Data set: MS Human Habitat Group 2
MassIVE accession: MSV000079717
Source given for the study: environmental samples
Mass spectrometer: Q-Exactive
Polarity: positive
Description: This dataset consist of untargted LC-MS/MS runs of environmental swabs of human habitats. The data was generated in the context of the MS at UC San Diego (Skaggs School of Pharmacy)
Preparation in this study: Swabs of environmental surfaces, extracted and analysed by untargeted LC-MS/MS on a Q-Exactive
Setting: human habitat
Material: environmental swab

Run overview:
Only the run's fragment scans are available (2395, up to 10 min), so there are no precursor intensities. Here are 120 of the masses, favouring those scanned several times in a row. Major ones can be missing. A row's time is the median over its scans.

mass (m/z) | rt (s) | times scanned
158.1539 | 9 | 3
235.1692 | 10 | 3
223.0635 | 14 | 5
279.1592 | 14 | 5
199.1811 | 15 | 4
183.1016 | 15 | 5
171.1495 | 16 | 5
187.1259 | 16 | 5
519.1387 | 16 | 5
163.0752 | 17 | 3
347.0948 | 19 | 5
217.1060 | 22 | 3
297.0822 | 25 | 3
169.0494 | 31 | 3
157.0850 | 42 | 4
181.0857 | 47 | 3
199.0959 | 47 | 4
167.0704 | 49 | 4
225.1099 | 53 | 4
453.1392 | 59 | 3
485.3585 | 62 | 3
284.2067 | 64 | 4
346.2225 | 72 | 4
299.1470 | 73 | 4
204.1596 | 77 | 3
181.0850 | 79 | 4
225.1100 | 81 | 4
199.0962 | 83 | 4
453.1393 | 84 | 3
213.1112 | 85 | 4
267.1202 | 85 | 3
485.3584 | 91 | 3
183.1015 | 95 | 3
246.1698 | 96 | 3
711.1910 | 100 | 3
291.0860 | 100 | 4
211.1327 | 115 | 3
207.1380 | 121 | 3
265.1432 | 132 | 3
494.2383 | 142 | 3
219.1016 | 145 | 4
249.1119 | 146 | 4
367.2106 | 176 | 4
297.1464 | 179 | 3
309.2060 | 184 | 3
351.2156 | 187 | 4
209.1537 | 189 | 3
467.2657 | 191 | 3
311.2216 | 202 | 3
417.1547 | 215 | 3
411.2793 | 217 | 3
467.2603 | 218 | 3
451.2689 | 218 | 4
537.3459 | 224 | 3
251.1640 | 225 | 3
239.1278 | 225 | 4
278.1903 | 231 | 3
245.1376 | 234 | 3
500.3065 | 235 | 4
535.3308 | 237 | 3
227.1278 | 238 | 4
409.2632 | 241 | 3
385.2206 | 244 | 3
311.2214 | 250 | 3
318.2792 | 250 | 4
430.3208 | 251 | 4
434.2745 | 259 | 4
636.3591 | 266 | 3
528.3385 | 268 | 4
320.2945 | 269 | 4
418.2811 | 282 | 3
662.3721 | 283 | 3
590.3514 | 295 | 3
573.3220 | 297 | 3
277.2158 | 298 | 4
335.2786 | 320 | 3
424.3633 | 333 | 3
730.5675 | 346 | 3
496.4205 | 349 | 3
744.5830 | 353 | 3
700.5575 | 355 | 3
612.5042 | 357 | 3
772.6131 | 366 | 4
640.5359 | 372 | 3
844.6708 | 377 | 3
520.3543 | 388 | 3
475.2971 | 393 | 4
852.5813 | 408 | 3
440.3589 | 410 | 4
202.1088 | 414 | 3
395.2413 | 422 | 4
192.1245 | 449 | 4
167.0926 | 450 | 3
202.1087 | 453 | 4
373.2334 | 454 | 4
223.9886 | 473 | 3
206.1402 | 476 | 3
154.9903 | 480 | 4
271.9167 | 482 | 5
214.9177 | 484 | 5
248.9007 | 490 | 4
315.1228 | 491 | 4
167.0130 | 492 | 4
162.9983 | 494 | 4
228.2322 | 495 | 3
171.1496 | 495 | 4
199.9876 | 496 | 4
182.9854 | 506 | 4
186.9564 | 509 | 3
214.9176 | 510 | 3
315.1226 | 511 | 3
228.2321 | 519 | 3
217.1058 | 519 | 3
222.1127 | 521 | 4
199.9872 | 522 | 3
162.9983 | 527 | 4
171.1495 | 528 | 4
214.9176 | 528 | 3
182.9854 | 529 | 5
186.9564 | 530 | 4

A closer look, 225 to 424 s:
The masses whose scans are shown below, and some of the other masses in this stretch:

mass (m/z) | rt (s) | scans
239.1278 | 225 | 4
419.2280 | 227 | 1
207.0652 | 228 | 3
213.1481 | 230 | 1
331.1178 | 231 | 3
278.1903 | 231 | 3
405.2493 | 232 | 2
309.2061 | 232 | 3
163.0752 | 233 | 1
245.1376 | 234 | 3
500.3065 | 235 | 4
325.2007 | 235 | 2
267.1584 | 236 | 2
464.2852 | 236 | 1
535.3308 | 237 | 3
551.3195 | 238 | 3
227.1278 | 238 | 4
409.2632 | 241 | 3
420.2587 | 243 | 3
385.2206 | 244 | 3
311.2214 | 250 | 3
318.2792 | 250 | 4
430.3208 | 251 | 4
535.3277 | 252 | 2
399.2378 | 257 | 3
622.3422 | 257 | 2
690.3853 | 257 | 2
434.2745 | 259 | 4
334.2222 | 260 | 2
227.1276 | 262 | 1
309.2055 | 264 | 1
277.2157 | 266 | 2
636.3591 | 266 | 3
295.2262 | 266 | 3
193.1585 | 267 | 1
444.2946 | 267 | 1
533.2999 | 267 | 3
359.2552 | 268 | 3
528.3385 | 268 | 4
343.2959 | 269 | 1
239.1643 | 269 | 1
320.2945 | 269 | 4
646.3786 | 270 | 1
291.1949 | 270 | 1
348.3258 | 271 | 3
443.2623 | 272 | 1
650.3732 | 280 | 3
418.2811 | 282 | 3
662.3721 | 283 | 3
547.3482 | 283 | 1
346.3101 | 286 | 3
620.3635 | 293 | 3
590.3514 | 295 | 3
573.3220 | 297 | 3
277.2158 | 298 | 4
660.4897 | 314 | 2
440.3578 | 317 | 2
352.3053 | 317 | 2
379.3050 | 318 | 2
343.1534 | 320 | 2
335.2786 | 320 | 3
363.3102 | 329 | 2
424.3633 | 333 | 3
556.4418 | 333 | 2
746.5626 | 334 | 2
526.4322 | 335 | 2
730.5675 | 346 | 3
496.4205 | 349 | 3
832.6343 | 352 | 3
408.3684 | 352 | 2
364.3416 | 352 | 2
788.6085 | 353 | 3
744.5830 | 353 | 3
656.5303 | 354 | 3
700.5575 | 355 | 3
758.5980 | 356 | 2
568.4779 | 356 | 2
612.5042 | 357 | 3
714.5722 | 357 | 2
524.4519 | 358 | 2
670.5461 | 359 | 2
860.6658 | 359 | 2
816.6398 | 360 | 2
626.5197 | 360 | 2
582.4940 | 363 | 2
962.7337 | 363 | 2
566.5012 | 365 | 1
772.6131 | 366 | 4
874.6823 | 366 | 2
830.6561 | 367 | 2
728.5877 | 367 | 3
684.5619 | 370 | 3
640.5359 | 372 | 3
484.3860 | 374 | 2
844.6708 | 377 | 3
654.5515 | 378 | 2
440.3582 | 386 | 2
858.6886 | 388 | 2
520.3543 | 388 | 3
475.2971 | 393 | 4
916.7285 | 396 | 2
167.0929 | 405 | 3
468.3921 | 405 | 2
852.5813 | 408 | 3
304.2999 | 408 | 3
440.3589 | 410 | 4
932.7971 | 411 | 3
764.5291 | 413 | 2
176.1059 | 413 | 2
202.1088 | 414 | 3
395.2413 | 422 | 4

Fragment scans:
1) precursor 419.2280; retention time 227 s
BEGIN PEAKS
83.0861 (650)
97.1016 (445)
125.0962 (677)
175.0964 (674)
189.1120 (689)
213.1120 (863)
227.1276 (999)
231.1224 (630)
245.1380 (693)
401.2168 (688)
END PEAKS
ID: Tentative composition C20H35O9+. This ion alone may not settle the call. Confidence 0.82.
Peak formulas, by exact mass: 83.0861: C6H11+; 97.1016: C7H13+; 125.0962: C8H13O+; 175.0964: C8H15O4+; 189.1120: C9H17O4+; 213.1120: C11H17O4+; 227.1276: C12H19O4+; 231.1224: C11H19O5+; 245.1380: C12H21O5+; 401.2168: C20H33O8+

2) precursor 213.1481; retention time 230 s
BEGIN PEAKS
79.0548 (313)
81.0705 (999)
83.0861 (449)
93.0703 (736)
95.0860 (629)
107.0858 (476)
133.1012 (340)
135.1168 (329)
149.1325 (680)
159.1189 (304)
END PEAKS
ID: Composition C12H21O3+; not identified further. Confidence 1.00.
Peak formulas, by exact mass: 79.0548: C6H7+; 81.0705: C6H9+; 83.0861: C6H11+; 93.0703: C7H9+; 95.0860: C7H11+; 107.0858: C8H11+; 133.1012: C10H13+; 135.1168: C10H15+; 149.1325: C11H17+

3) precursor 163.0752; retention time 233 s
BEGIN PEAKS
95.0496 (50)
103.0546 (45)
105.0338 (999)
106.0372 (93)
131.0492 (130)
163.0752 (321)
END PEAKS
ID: Composition C10H11O2+; not identified further. Confidence 1.00.
Peak formulas, by exact mass: 95.0496: C6H7O+; 103.0546: C8H7+; 105.0338: C7H5O+; 131.0492: C9H7O+; 163.0752: C10H11O2+ (precursor)

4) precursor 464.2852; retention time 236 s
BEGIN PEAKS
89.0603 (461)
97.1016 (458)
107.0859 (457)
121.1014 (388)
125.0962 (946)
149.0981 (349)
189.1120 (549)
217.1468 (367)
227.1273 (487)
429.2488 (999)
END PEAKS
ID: Composition C22H42NO9+; not identified further. Confidence 1.00.
Peak formulas, by exact mass: 89.0603: C4H9O2+; 97.1016: C7H13+; 107.0859: C8H11+; 121.1014: C9H13+; 125.0962: C8H13O+; 189.1120: C9H17O4+; 217.1468: C14H19NO+•; 227.1273: C12H19O4+; 429.2488: C22H37O8+

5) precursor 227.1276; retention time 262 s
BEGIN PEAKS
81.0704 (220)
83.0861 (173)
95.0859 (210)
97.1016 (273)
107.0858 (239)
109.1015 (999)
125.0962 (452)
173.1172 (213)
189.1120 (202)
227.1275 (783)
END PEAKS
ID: Composition C12H19O4+; not identified further. Confidence 0.99.
Peak formulas, by exact mass: 81.0704: C6H9+; 83.0861: C6H11+; 95.0859: C7H11+; 97.1016: C7H13+; 107.0858: C8H11+; 109.1015: C8H13+; 125.0962: C8H13O+; 173.1172: C9H17O3+; 189.1120: C9H17O4+; 227.1275: C12H19O4+ (precursor)

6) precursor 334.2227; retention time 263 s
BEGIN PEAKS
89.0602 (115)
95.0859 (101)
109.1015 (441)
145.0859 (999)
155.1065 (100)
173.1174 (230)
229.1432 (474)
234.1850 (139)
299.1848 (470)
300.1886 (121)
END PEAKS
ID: C16H32NO6+; most likely C16H28O6 as [M+NH4]+. No structure assigned. Confidence 0.96.
Peak formulas, by exact mass: 89.0602: C4H9O2+; 95.0859: C7H11+; 109.1015: C8H13+; 145.0859: C7H13O3+; 155.1065: C9H15O2+; 173.1174: C9H17O3+; 229.1432: C12H21O4+; 234.1850: C15H24NO+; 299.1848: C16H27O5+

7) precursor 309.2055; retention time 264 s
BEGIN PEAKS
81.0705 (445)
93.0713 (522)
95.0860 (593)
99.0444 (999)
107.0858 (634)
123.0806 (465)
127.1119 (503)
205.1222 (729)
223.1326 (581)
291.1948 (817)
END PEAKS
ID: Composition C18H29O4+; not identified further. Confidence 0.99.
Peak formulas, by exact mass: 81.0705: C6H9+; 95.0860: C7H11+; 99.0444: C5H7O2+; 107.0858: C8H11+; 127.1119: C8H15O+; 205.1222: C13H17O2+; 223.1326: C13H19O3+; 291.1948: C18H27O3+

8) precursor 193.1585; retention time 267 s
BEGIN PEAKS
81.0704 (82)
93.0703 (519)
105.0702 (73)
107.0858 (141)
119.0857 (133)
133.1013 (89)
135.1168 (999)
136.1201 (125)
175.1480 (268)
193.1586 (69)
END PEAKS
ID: Composition C13H21O+; not identified further. Confidence 1.00.
Peak formulas, by exact mass: 81.0704: C6H9+; 93.0703: C7H9+; 105.0702: C8H9+; 107.0858: C8H11+; 119.0857: C9H11+; 133.1013: C10H13+; 135.1168: C10H15+; 175.1480: C13H19+; 193.1586: C13H21O+ (precursor)

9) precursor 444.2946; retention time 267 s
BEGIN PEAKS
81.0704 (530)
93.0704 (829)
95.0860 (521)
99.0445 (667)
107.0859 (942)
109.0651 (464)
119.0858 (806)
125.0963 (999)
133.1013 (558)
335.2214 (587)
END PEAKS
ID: Composition C23H42NO7+; not identified further. Confidence 1.00.
Peak formulas, by exact mass: 81.0704: C6H9+; 93.0704: C7H9+; 95.0860: C7H11+; 99.0445: C5H7O2+; 107.0859: C8H11+; 109.0651: C7H9O+; 119.0858: C9H11+; 125.0963: C8H13O+; 133.1013: C10H13+; 335.2214: C20H31O4+

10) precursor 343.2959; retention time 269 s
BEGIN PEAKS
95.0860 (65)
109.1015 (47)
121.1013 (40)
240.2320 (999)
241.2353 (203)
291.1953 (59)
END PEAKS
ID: Composition C19H39N2O3+; not identified further. Confidence 1.00.
Peak formulas, by exact mass: 95.0860: C7H11+; 109.1015: C8H13+; 121.1013: C9H13+; 240.2320: C15H30NO+

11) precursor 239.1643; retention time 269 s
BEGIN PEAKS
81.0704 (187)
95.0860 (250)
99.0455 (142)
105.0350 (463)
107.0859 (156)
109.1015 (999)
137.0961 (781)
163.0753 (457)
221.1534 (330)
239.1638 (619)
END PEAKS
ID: C14H23O3+; most likely C14H22O3 as [M+H]+. No structure assigned. Confidence 0.91.
Peak formulas, by exact mass: 81.0704: C6H9+; 95.0860: C7H11+; 107.0859: C8H11+; 109.1015: C8H13+; 137.0961: C9H13O+; 221.1534: C14H21O2+; 239.1638: C14H23O3+ (precursor)

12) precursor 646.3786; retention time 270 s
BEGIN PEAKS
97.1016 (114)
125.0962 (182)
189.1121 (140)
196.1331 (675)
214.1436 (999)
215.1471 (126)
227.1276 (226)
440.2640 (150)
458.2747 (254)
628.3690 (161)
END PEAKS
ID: C32H56NO12+; most likely C32H55NO12 as [M+H]+. No structure assigned. Confidence 0.98.
Peak formulas, by exact mass: 97.1016: C7H13+; 125.0962: C8H13O+; 189.1121: C9H17O4+; 196.1331: C11H18NO2+; 214.1436: C11H20NO3+; 227.1276: C12H19O4+; 440.2640: C23H38NO7+; 458.2747: C23H40NO8+; 628.3690: C32H54NO11+

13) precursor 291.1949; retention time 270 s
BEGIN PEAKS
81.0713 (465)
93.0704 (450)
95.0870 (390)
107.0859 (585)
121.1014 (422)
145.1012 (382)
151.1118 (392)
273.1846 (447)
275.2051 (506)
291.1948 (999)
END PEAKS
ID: Composition C18H27O3+; not identified further. Confidence 1.00.
Peak formulas, by exact mass: 93.0704: C7H9+; 107.0859: C8H11+; 121.1014: C9H13+; 145.1012: C11H13+; 151.1118: C10H15O+; 273.1846: C18H25O2+; 291.1948: C18H27O3+ (precursor)

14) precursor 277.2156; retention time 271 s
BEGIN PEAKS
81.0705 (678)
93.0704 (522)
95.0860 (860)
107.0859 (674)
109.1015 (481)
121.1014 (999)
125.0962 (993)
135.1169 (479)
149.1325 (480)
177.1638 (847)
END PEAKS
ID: Composition C18H29O2+; not identified further. Confidence 1.00.
Peak formulas, by exact mass: 81.0705: C6H9+; 93.0704: C7H9+; 95.0860: C7H11+; 107.0859: C8H11+; 109.1015: C8H13+; 121.1014: C9H13+; 125.0962: C8H13O+; 135.1169: C10H15+; 149.1325: C11H17+; 177.1638: C13H21+

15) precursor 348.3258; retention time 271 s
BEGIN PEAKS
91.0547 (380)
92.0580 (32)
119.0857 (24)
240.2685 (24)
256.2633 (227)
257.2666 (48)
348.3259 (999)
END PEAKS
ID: Composition C23H42NO+; not identified further. Confidence 1.00.
Peak formulas, by exact mass: 91.0547: C7H7+; 119.0857: C9H11+; 240.2685: C16H34N+; 256.2633: C16H34NO+; 348.3259: C23H42NO+ (precursor)

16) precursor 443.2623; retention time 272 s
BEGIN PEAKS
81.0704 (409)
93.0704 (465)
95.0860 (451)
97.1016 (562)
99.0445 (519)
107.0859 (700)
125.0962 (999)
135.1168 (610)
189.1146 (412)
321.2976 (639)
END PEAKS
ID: Composition C23H39O8+; not identified further. Confidence 0.99.
Peak formulas, by exact mass: 81.0704: C6H9+; 93.0704: C7H9+; 95.0860: C7H11+; 97.1016: C7H13+; 99.0445: C5H7O2+; 107.0859: C8H11+; 125.0962: C8H13O+; 135.1168: C10H15+

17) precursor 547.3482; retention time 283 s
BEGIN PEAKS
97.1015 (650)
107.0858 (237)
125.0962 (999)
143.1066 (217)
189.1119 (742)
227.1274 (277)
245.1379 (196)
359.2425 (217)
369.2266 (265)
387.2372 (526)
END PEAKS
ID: C28H51O10+; most likely C28H50O10 as [M+H]+. No structure assigned. Confidence 0.85.
Peak formulas, by exact mass: 97.1015: C7H13+; 107.0858: C8H11+; 125.0962: C8H13O+; 143.1066: C8H15O2+; 189.1119: C9H17O4+; 227.1274: C12H19O4+; 245.1379: C12H21O5+; 359.2425: C19H35O6+; 369.2266: C20H33O6+; 387.2372: C20H35O7+

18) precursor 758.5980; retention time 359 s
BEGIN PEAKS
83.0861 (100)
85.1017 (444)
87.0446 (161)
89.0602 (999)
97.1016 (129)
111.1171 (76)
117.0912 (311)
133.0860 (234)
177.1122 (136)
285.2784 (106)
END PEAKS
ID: Tentatively CCCCCCCCCCCCCCCCCOCCOCCOCCOCCOCCOCCOCCOCCOCCOCCOCCO or a related isomer (C39H80O12, [M+NH4]+). Confidence 0.52.
Peak formulas, by exact mass: 83.0861: C6H11+; 85.1017: C6H13+; 87.0446: C4H7O2+; 89.0602: C4H9O2+; 97.1016: C7H13+; 111.1171: C8H15+; 117.0912: C6H13O2+; 133.0860: C6H13O3+; 177.1122: C8H17O4+; 285.2784: C18H37O2+

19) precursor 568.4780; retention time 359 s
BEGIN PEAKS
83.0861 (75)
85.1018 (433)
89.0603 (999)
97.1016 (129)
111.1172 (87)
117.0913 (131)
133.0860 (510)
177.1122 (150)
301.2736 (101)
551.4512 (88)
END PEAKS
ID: Tentatively CCCCCCCCCCCCCCCCOCCOCCOCCOCCOCCOCCOCCO or a related isomer (C30H62O8, [M+NH4]+). Confidence 0.52.
Peak formulas, by exact mass: 83.0861: C6H11+; 85.1018: C6H13+; 97.1016: C7H13+; 111.1172: C8H15+; 117.0913: C6H13O2+; 301.2736: C18H37O3+; 551.4512: C30H63O8+

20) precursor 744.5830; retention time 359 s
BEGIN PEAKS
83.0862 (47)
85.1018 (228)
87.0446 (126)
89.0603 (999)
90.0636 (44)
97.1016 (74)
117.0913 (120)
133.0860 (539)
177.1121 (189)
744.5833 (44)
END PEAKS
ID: Tentatively CCCCCCCCCCCCCCCCOCCOCCOCCOCCOCCOCCOCCOCCOCCOCCOCCO or a related isomer (C38H78O12, [M+NH4]+). Confidence 0.52.
Peak formulas, by exact mass: 83.0862: C6H11+; 85.1018: C6H13+; 87.0446: C4H7O2+; 89.0603: C4H9O2+; 97.1016: C7H13+; 117.0913: C6H13O2+; 133.0860: C6H13O3+; 177.1121: C8H17O4+; 744.5833: C38H82NO12+ (precursor)

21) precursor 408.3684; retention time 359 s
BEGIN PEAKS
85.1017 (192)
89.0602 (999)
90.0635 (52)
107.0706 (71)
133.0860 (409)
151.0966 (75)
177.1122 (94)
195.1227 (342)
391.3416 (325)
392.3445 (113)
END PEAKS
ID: Tentatively 2-[2-[2-(2-tetradecoxyethoxy)ethoxy]ethoxy]ethanol, CCCCCCCCCCCCCCOCCOCCOCCOCCO or a related isomer (C22H46O5, [M+NH4]+). Confidence 0.69. Class: Organooxygen compounds.
Peak formulas, by exact mass: 85.1017: C6H13+; 107.0706: C4H11O3+; 151.0966: C6H15O4+; 195.1227: C8H19O5+; 391.3416: C22H47O5+

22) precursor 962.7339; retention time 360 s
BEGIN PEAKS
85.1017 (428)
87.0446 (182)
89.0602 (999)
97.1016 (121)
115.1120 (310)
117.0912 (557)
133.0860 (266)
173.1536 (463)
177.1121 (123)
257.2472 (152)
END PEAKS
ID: C49H104NO16+; most likely C49H100O16 as [M+NH4]+. No structure assigned. Confidence 0.71.
Peak formulas, by exact mass: 85.1017: C6H13+; 87.0446: C4H7O2+; 89.0602: C4H9O2+; 97.1016: C7H13+; 115.1120: C7H15O+; 117.0912: C6H13O2+; 133.0860: C6H13O3+; 173.1536: C10H21O2+; 177.1121: C8H17O4+; 257.2472: C16H33O2+

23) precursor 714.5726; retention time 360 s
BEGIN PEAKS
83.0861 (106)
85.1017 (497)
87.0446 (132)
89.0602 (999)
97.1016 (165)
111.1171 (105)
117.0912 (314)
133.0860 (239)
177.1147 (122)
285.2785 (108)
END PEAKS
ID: Tentatively CCCCCCCCCCCCCCCCCOCCOCCOCCOCCOCCOCCOCCOCCOCCOCCO or a related isomer (C37H76O11, [M+NH4]+). Confidence 0.52. Class: Organooxygen compounds.
Peak formulas, by exact mass: 83.0861: C6H11+; 85.1017: C6H13+; 87.0446: C4H7O2+; 97.1016: C7H13+; 111.1171: C8H15+; 117.0912: C6H13O2+; 285.2785: C18H37O2+

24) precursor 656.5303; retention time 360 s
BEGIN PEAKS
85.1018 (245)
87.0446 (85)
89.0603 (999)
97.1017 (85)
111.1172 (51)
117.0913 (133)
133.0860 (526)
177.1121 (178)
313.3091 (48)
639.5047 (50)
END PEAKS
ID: Tentatively CCCCCCCCCCCCCCCCOCCOCCOCCOCCOCCOCCOCCOCCOCCO or a related isomer (C34H70O10, [M+NH4]+). Confidence 0.66.
Peak formulas, by exact mass: 85.1018: C6H13+; 87.0446: C4H7O2+; 97.1017: C7H13+; 111.1172: C8H15+; 117.0913: C6H13O2+; 639.5047: C34H71O10+

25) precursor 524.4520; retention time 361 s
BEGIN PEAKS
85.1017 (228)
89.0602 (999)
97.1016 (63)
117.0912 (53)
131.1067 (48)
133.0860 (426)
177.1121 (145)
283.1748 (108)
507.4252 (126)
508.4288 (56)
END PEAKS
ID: Tentatively CCCCCCCCCCCCCCCCOCCOCCOCCOCCOCCOCCO or a related isomer (C28H58O7, [M+NH4]+). Confidence 0.52.
Peak formulas, by exact mass: 85.1017: C6H13+; 97.1016: C7H13+; 117.0912: C6H13O2+; 131.1067: C7H15O2+; 283.1748: C12H27O7+; 507.4252: C28H59O7+
Chance of each structure for C28H58O7 [M+NH4]+: CCCCCCCCCCCCCCCCOCCOCCOCCOCCOCCOCCO 0.47; other 0.53

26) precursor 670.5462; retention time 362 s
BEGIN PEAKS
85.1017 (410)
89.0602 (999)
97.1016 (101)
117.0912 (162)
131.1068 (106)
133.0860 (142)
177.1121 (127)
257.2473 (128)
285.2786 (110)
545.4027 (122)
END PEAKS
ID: Tentatively CCCCCCCCCCCCCCOCC(C)OCC(C)OCC(C)OCCOCCOCCOCCOCCOCCO or a related isomer (C35H72O10, [M+NH4]+). Confidence 0.51.
Peak formulas, by exact mass: 85.1017: C6H13+; 97.1016: C7H13+; 117.0912: C6H13O2+; 131.1068: C7H15O2+; 257.2473: C16H33O2+; 285.2786: C18H37O2+

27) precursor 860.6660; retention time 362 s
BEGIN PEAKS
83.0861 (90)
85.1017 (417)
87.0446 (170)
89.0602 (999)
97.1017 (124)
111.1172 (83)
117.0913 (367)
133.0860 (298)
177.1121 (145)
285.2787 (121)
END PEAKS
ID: Tentatively CCCCCCCCCCCCCCCCCCOCCOCCOCCOCCOCCOCCOCCOCCOCCOCCOCCOCCOCCO or a related isomer (C44H90O14, [M+NH4]+). Confidence 0.52.
Peak formulas, by exact mass: 83.0861: C6H11+; 85.1017: C6H13+; 87.0446: C4H7O2+; 89.0602: C4H9O2+; 97.1017: C7H13+; 111.1172: C8H15+; 117.0913: C6H13O2+; 133.0860: C6H13O3+; 177.1121: C8H17O4+; 285.2787: C18H37O2+

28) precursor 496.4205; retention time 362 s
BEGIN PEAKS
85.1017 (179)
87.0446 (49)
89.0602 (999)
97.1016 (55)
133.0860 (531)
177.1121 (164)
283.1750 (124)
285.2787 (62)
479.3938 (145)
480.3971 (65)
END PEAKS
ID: Tentatively 3,6,9,12,15,18-Hexaoxadotriacontan-1-ol, CCCCCCCCCCCCCCOCCOCCOCCOCCOCCOCCO or a related isomer (C26H54O7, [M+NH4]+). Confidence 0.59.
Peak formulas, by exact mass: 85.1017: C6H13+; 87.0446: C4H7O2+; 97.1016: C7H13+; 283.1750: C12H27O7+; 479.3938: C26H55O7+

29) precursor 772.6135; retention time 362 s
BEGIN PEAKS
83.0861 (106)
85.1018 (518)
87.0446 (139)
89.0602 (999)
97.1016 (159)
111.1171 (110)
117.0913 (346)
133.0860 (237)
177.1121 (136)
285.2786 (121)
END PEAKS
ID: Tentatively CCCCCCCCCCCCCCCCCCOCCOCCOCCOCCOCCOCCOCCOCCOCCOCCOCCO or a related isomer (C40H82O12, [M+NH4]+). Confidence 0.52. Class: Organooxygen compounds.
Peak formulas, by exact mass: 83.0861: C6H11+; 85.1018: C6H13+; 87.0446: C4H7O2+; 89.0602: C4H9O2+; 97.1016: C7H13+; 111.1171: C8H15+; 117.0913: C6H13O2+; 133.0860: C6H13O3+; 177.1121: C8H17O4+; 285.2786: C18H37O2+

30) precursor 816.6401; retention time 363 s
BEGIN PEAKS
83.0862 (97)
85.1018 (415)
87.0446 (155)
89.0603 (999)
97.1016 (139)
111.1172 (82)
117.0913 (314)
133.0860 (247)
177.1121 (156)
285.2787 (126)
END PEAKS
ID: Tentatively CCCCCCCCCCCCCOCCOCCOCCOCCOCCOCCOCCOCCOCCOCCOCCOCCOCCCCC or a related isomer (C42H86O13, [M+NH4]+). Confidence 0.52.
Peak formulas, by exact mass: 83.0862: C6H11+; 85.1018: C6H13+; 87.0446: C4H7O2+; 89.0603: C4H9O2+; 97.1016: C7H13+; 111.1172: C8H15+; 117.0913: C6H13O2+; 133.0860: C6H13O3+; 177.1121: C8H17O4+; 285.2787: C18H37O2+

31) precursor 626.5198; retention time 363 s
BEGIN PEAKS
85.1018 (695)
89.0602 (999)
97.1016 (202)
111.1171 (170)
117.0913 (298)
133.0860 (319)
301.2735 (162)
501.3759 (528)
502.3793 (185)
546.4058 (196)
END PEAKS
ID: C33H72NO9+; most likely C33H68O9 as [M+NH4]+. No structure assigned. Confidence 0.99. Class: Organooxygen compounds.
Peak formulas, by exact mass: 85.1018: C6H13+; 97.1016: C7H13+; 111.1171: C8H15+; 117.0913: C6H13O2+; 301.2735: C18H37O3+
Chance of each structure for C33H68O9 [M+NH4]+: CCCCCCCCCCCCOCC(C)OCC(C)OCC(C)OCC(C)OCC(C)OCCOCCOCCO 0.05; CCCCCCCCCCCCCCOCC(C)OCC(C)OCC(C)OCCOCCOCCOCCOCCO 0.04; CCCCCCCCCCCCOCCOCCOCCOCCOCCOCCOCCOCCOCCCCC 0.03; CCCCCCCCCCCCCCOCCOCCOCCOCCOCCOCCOCCOCCOC(C)C (in silico) 0.03; other 0.85

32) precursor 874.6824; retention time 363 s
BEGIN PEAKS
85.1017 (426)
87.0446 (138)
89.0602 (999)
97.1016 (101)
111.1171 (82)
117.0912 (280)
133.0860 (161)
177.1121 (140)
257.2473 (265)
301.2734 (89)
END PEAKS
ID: C45H96NO14+; most likely C45H92O14 as [M+NH4]+. No structure assigned. Confidence 0.73.
Peak formulas, by exact mass: 85.1017: C6H13+; 87.0446: C4H7O2+; 89.0602: C4H9O2+; 97.1016: C7H13+; 111.1171: C8H15+; 117.0912: C6H13O2+; 133.0860: C6H13O3+; 177.1121: C8H17O4+; 257.2473: C16H33O2+; 301.2734: C18H37O3+

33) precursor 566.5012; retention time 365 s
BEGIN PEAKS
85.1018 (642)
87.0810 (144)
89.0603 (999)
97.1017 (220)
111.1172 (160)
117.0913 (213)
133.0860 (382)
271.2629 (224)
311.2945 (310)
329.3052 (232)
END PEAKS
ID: C31H68NO7+; most likely C31H64O7 as [M+NH4]+. No structure assigned. Confidence 0.79. Class: Organooxygen compounds.
Peak formulas, by exact mass: 85.1018: C6H13+; 87.0810: C5H11O+; 97.1017: C7H13+; 111.1172: C8H15+; 117.0913: C6H13O2+; 271.2629: C17H35O2+; 311.2945: C20H39O2+

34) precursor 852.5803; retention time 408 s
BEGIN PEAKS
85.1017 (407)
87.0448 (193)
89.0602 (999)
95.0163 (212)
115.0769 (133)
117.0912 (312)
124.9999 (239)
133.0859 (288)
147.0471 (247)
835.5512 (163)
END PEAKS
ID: Small ions: 133.0859 C6H13O3+, 117.0912 C6H13O2+, 89.0602 C4H9O2+, 85.1017 C6H13+. No confident formula. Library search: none.

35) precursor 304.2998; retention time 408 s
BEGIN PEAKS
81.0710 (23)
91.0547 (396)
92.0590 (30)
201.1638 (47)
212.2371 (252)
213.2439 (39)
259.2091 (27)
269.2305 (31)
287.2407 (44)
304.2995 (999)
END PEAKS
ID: Composition C21H38N+; not identified further. This scan alone may not settle the call. Confidence 0.97.
Peak formulas, by exact mass: 91.0547: C7H7+; 212.2371: C14H30N+; 304.2995: C21H38N+ (precursor)

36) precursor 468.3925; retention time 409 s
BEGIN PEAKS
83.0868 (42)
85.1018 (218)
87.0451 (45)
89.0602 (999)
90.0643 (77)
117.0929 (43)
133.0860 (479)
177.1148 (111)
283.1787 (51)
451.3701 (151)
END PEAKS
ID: Small ions: 133.0860 C6H13O3+, 89.0602 C4H9O2+, 85.1018 C6H13+. No confident formula. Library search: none.

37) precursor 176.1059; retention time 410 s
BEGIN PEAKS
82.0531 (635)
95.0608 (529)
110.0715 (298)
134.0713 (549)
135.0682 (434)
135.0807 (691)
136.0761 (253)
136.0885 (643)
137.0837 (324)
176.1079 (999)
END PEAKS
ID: Small ions: 136.0761 C8H10NO+, 135.0807 C9H11O+, 134.0713 C7H8N3+, 110.0715 C5H8N3+. No confident formula. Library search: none.

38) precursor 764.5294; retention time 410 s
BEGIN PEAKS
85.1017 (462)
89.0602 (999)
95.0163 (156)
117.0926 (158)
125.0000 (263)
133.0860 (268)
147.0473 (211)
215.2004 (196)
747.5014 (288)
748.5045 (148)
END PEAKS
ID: Small ions: 133.0860 C6H13O3+, 89.0602 C4H9O2+, 85.1017 C6H13+. No confident formula. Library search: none.

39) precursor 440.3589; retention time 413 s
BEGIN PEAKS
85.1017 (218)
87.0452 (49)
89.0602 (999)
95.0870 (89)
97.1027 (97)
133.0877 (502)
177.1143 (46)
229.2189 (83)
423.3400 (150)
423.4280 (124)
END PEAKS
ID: C22H50NO7+; most likely C22H46O7 as [M+NH4]+. No structure assigned. This scan alone may not settle the call. Confidence 0.93.
Peak formulas, by exact mass: 85.1017: C6H13+; 89.0602: C4H9O2+
Chance of each structure for C22H46O7 [M+NH4]+: CCCCCCCCCCOCCOCCOCCOCCOCCOCCO 0.41; CC(C)CCCCCCCOCCOCCOCCOCCOCCOCCO 0.05; other 0.54

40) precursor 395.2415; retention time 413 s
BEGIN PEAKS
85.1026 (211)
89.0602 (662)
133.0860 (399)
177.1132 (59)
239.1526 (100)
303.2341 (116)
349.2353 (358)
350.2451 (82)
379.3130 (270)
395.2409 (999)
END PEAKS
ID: Tentative composition C20H36NaO6+. This scan alone may not settle the call. Confidence 0.68.
Peak formulas, by exact mass: 89.0602: C4H9O2+; 133.0860: C6H13O3+; 177.1132: C8H17O4+; 349.2353: C19H34NaO4+; 395.2409: C20H36NaO6+ (precursor)

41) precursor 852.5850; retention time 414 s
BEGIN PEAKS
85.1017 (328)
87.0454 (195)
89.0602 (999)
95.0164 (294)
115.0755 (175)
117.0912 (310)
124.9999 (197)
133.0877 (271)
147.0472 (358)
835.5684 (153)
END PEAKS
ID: Small ions: 117.0912 C6H13O2+, 115.0755 C6H11O2+, 89.0602 C4H9O2+, 85.1017 C6H13+. No confident formula. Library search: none.

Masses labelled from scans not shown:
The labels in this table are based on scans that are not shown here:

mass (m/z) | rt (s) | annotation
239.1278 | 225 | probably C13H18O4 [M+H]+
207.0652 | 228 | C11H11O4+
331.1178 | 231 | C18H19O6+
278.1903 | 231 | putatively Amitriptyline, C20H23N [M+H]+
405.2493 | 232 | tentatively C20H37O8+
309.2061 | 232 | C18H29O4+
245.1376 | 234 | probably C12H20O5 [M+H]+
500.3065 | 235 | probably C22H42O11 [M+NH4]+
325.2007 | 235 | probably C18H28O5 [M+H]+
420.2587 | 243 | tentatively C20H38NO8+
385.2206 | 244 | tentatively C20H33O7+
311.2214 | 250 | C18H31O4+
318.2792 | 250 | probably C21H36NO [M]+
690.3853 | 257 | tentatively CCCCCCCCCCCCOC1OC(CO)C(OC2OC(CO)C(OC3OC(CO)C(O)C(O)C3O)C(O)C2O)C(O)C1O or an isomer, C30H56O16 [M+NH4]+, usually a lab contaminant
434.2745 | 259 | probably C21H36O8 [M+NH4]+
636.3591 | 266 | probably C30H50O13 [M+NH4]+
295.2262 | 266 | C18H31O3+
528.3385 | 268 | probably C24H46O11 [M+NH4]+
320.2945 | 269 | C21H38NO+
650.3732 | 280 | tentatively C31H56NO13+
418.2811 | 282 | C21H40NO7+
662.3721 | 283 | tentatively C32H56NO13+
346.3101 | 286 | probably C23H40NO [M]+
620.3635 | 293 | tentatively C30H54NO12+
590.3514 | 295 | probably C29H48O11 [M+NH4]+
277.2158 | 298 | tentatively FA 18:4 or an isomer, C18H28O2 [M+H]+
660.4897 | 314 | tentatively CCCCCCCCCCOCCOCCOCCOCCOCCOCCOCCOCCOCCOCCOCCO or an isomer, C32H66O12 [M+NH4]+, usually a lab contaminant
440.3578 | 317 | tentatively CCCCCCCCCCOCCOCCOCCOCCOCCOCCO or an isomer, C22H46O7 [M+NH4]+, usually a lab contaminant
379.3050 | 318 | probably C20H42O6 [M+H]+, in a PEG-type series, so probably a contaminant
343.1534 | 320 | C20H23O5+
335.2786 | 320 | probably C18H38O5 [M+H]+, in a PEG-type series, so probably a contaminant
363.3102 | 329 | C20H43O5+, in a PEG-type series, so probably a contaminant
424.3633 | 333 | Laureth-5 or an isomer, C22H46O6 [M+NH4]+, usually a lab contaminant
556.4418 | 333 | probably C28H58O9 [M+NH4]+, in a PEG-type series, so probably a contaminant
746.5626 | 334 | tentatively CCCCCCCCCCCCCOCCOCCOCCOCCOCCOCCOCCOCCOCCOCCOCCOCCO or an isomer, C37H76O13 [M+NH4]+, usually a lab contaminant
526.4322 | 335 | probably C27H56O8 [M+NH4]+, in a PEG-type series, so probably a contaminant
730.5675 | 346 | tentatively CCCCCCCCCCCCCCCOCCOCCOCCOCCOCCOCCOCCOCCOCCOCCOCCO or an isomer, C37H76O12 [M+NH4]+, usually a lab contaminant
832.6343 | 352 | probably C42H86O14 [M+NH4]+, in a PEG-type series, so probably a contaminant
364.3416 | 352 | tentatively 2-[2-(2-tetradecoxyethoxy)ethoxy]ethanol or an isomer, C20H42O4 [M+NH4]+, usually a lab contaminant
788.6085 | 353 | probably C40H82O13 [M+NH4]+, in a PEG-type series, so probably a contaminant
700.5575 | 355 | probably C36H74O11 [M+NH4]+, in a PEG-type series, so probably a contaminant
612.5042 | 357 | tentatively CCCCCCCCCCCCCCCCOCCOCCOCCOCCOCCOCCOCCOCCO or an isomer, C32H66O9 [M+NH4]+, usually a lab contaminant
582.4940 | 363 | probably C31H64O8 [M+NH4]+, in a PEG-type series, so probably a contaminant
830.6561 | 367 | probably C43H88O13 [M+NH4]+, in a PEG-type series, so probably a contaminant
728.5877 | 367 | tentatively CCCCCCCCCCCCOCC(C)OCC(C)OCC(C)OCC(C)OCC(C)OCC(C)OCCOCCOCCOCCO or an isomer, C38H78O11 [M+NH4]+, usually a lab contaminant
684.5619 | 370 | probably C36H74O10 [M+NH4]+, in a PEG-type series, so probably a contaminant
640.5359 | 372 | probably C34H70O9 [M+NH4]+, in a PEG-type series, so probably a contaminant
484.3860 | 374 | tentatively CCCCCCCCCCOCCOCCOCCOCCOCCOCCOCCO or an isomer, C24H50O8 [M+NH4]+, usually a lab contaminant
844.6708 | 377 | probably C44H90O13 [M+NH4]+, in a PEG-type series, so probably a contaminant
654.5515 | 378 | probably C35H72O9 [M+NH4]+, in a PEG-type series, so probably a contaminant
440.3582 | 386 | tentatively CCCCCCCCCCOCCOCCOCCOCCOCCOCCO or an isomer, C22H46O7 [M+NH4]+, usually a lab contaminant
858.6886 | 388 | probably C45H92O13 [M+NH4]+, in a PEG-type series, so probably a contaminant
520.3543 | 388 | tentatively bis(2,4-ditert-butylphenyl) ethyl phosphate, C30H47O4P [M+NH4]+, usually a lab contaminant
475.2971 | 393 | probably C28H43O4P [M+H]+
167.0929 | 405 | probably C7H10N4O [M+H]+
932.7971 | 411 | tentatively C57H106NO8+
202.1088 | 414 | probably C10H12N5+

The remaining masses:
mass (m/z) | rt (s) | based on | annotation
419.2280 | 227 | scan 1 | tentatively C20H35O9+
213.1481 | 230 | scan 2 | C12H21O3+
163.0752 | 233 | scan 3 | C10H11O2+
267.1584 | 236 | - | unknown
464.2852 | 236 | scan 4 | C22H42NO9+
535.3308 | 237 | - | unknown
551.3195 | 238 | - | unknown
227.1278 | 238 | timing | probably [M+H-H2O]+ of the molecule that gives 245.1376 (C12H20O5)
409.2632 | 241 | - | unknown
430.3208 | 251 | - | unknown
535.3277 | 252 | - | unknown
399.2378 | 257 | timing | probably [M+H-H2O]+ of the molecule that gives 434.2745 (C21H36O8)
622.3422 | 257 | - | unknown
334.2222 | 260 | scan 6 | probably C16H28O6 [M+NH4]+
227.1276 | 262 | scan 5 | C12H19O4+
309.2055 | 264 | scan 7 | C18H29O4+
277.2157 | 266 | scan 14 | C18H29O2+
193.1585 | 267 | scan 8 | C13H21O+
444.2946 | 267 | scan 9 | C23H42NO7+
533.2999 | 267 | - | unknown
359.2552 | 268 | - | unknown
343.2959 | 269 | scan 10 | C19H39N2O3+
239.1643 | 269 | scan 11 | probably C14H22O3 [M+H]+
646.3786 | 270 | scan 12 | probably C32H55NO12 [M+H]+
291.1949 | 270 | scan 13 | C18H27O3+
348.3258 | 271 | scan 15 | C23H42NO+
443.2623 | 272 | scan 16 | C23H39O8+
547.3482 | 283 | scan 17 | probably C28H50O10 [M+H]+
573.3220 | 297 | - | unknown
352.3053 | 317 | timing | probably [M+NH4]+ of the molecule that gives 335.2786 (C18H38O5), in a PEG-type series, so probably a contaminant
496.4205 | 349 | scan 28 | tentatively 3,6,9,12,15,18-Hexaoxadotriacontan-1-ol or an isomer, C26H54O7 [M+NH4]+, usually a lab contaminant
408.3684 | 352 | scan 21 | tentatively 2-[2-[2-(2-tetradecoxyethoxy)ethoxy]ethoxy]ethanol or an isomer, C22H46O5 [M+NH4]+, usually a lab contaminant
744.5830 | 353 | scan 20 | tentatively CCCCCCCCCCCCCCCCOCCOCCOCCOCCOCCOCCOCCOCCOCCOCCOCCO or an isomer, C38H78O12 [M+NH4]+, usually a lab contaminant
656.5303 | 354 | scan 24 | tentatively CCCCCCCCCCCCCCCCOCCOCCOCCOCCOCCOCCOCCOCCOCCO or an isomer, C34H70O10 [M+NH4]+, usually a lab contaminant
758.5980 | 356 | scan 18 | tentatively CCCCCCCCCCCCCCCCCOCCOCCOCCOCCOCCOCCOCCOCCOCCOCCOCCO or an isomer, C39H80O12 [M+NH4]+, usually a lab contaminant
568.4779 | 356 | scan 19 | tentatively CCCCCCCCCCCCCCCCOCCOCCOCCOCCOCCOCCOCCO or an isomer, C30H62O8 [M+NH4]+, usually a lab contaminant
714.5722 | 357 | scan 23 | tentatively CCCCCCCCCCCCCCCCCOCCOCCOCCOCCOCCOCCOCCOCCOCCOCCO or an isomer, C37H76O11 [M+NH4]+, usually a lab contaminant
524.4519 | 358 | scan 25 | tentatively CCCCCCCCCCCCCCCCOCCOCCOCCOCCOCCOCCO or an isomer, C28H58O7 [M+NH4]+, usually a lab contaminant
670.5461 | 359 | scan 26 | tentatively CCCCCCCCCCCCCCOCC(C)OCC(C)OCC(C)OCCOCCOCCOCCOCCOCCO or an isomer, C35H72O10 [M+NH4]+, usually a lab contaminant
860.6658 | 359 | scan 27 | tentatively CCCCCCCCCCCCCCCCCCOCCOCCOCCOCCOCCOCCOCCOCCOCCOCCOCCOCCOCCO or an isomer, C44H90O14 [M+NH4]+, usually a lab contaminant
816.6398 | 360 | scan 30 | tentatively CCCCCCCCCCCCCOCCOCCOCCOCCOCCOCCOCCOCCOCCOCCOCCOCCOCCCCC or an isomer, C42H86O13 [M+NH4]+, usually a lab contaminant
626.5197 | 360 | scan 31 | probably C33H68O9 [M+NH4]+, in a PEG-type series, so probably a contaminant
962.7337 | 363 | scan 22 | probably C49H100O16 [M+NH4]+, in a PEG-type series, so probably a contaminant
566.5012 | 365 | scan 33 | probably C31H64O7 [M+NH4]+, in a PEG-type series, so probably a contaminant
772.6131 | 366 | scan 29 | tentatively CCCCCCCCCCCCCCCCCCOCCOCCOCCOCCOCCOCCOCCOCCOCCOCCOCCO or an isomer, C40H82O12 [M+NH4]+, usually a lab contaminant
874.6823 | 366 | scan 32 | probably C45H92O14 [M+NH4]+, in a PEG-type series, so probably a contaminant
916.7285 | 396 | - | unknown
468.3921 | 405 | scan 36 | unknown
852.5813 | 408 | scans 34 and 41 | unknown
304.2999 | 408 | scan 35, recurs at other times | probably C21H38N+ (perhaps background, or a peak's tail)
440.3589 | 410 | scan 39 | probably C22H46O7 [M+NH4]+
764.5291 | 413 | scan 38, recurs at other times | unknown (perhaps background, or a peak's tail)
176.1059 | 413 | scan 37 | unknown
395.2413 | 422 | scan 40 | tentatively C20H36NaO6+

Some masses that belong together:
- At 234 s, 2 masses probably come from one molecule, C12H20O5: 245.1376 [M+H]+ and 227.1278 [M+H-H2O]+.
- At 259 s, 2 masses probably come from one molecule, C21H36O8: 434.2745 [M+NH4]+ and 399.2378 [M+H-H2O]+.
- At 320 s, 2 masses probably come from one molecule, C18H38O5, in a PEG-type series, so probably a contaminant: 335.2786 [M+H]+ and 352.3053 [M+NH4]+.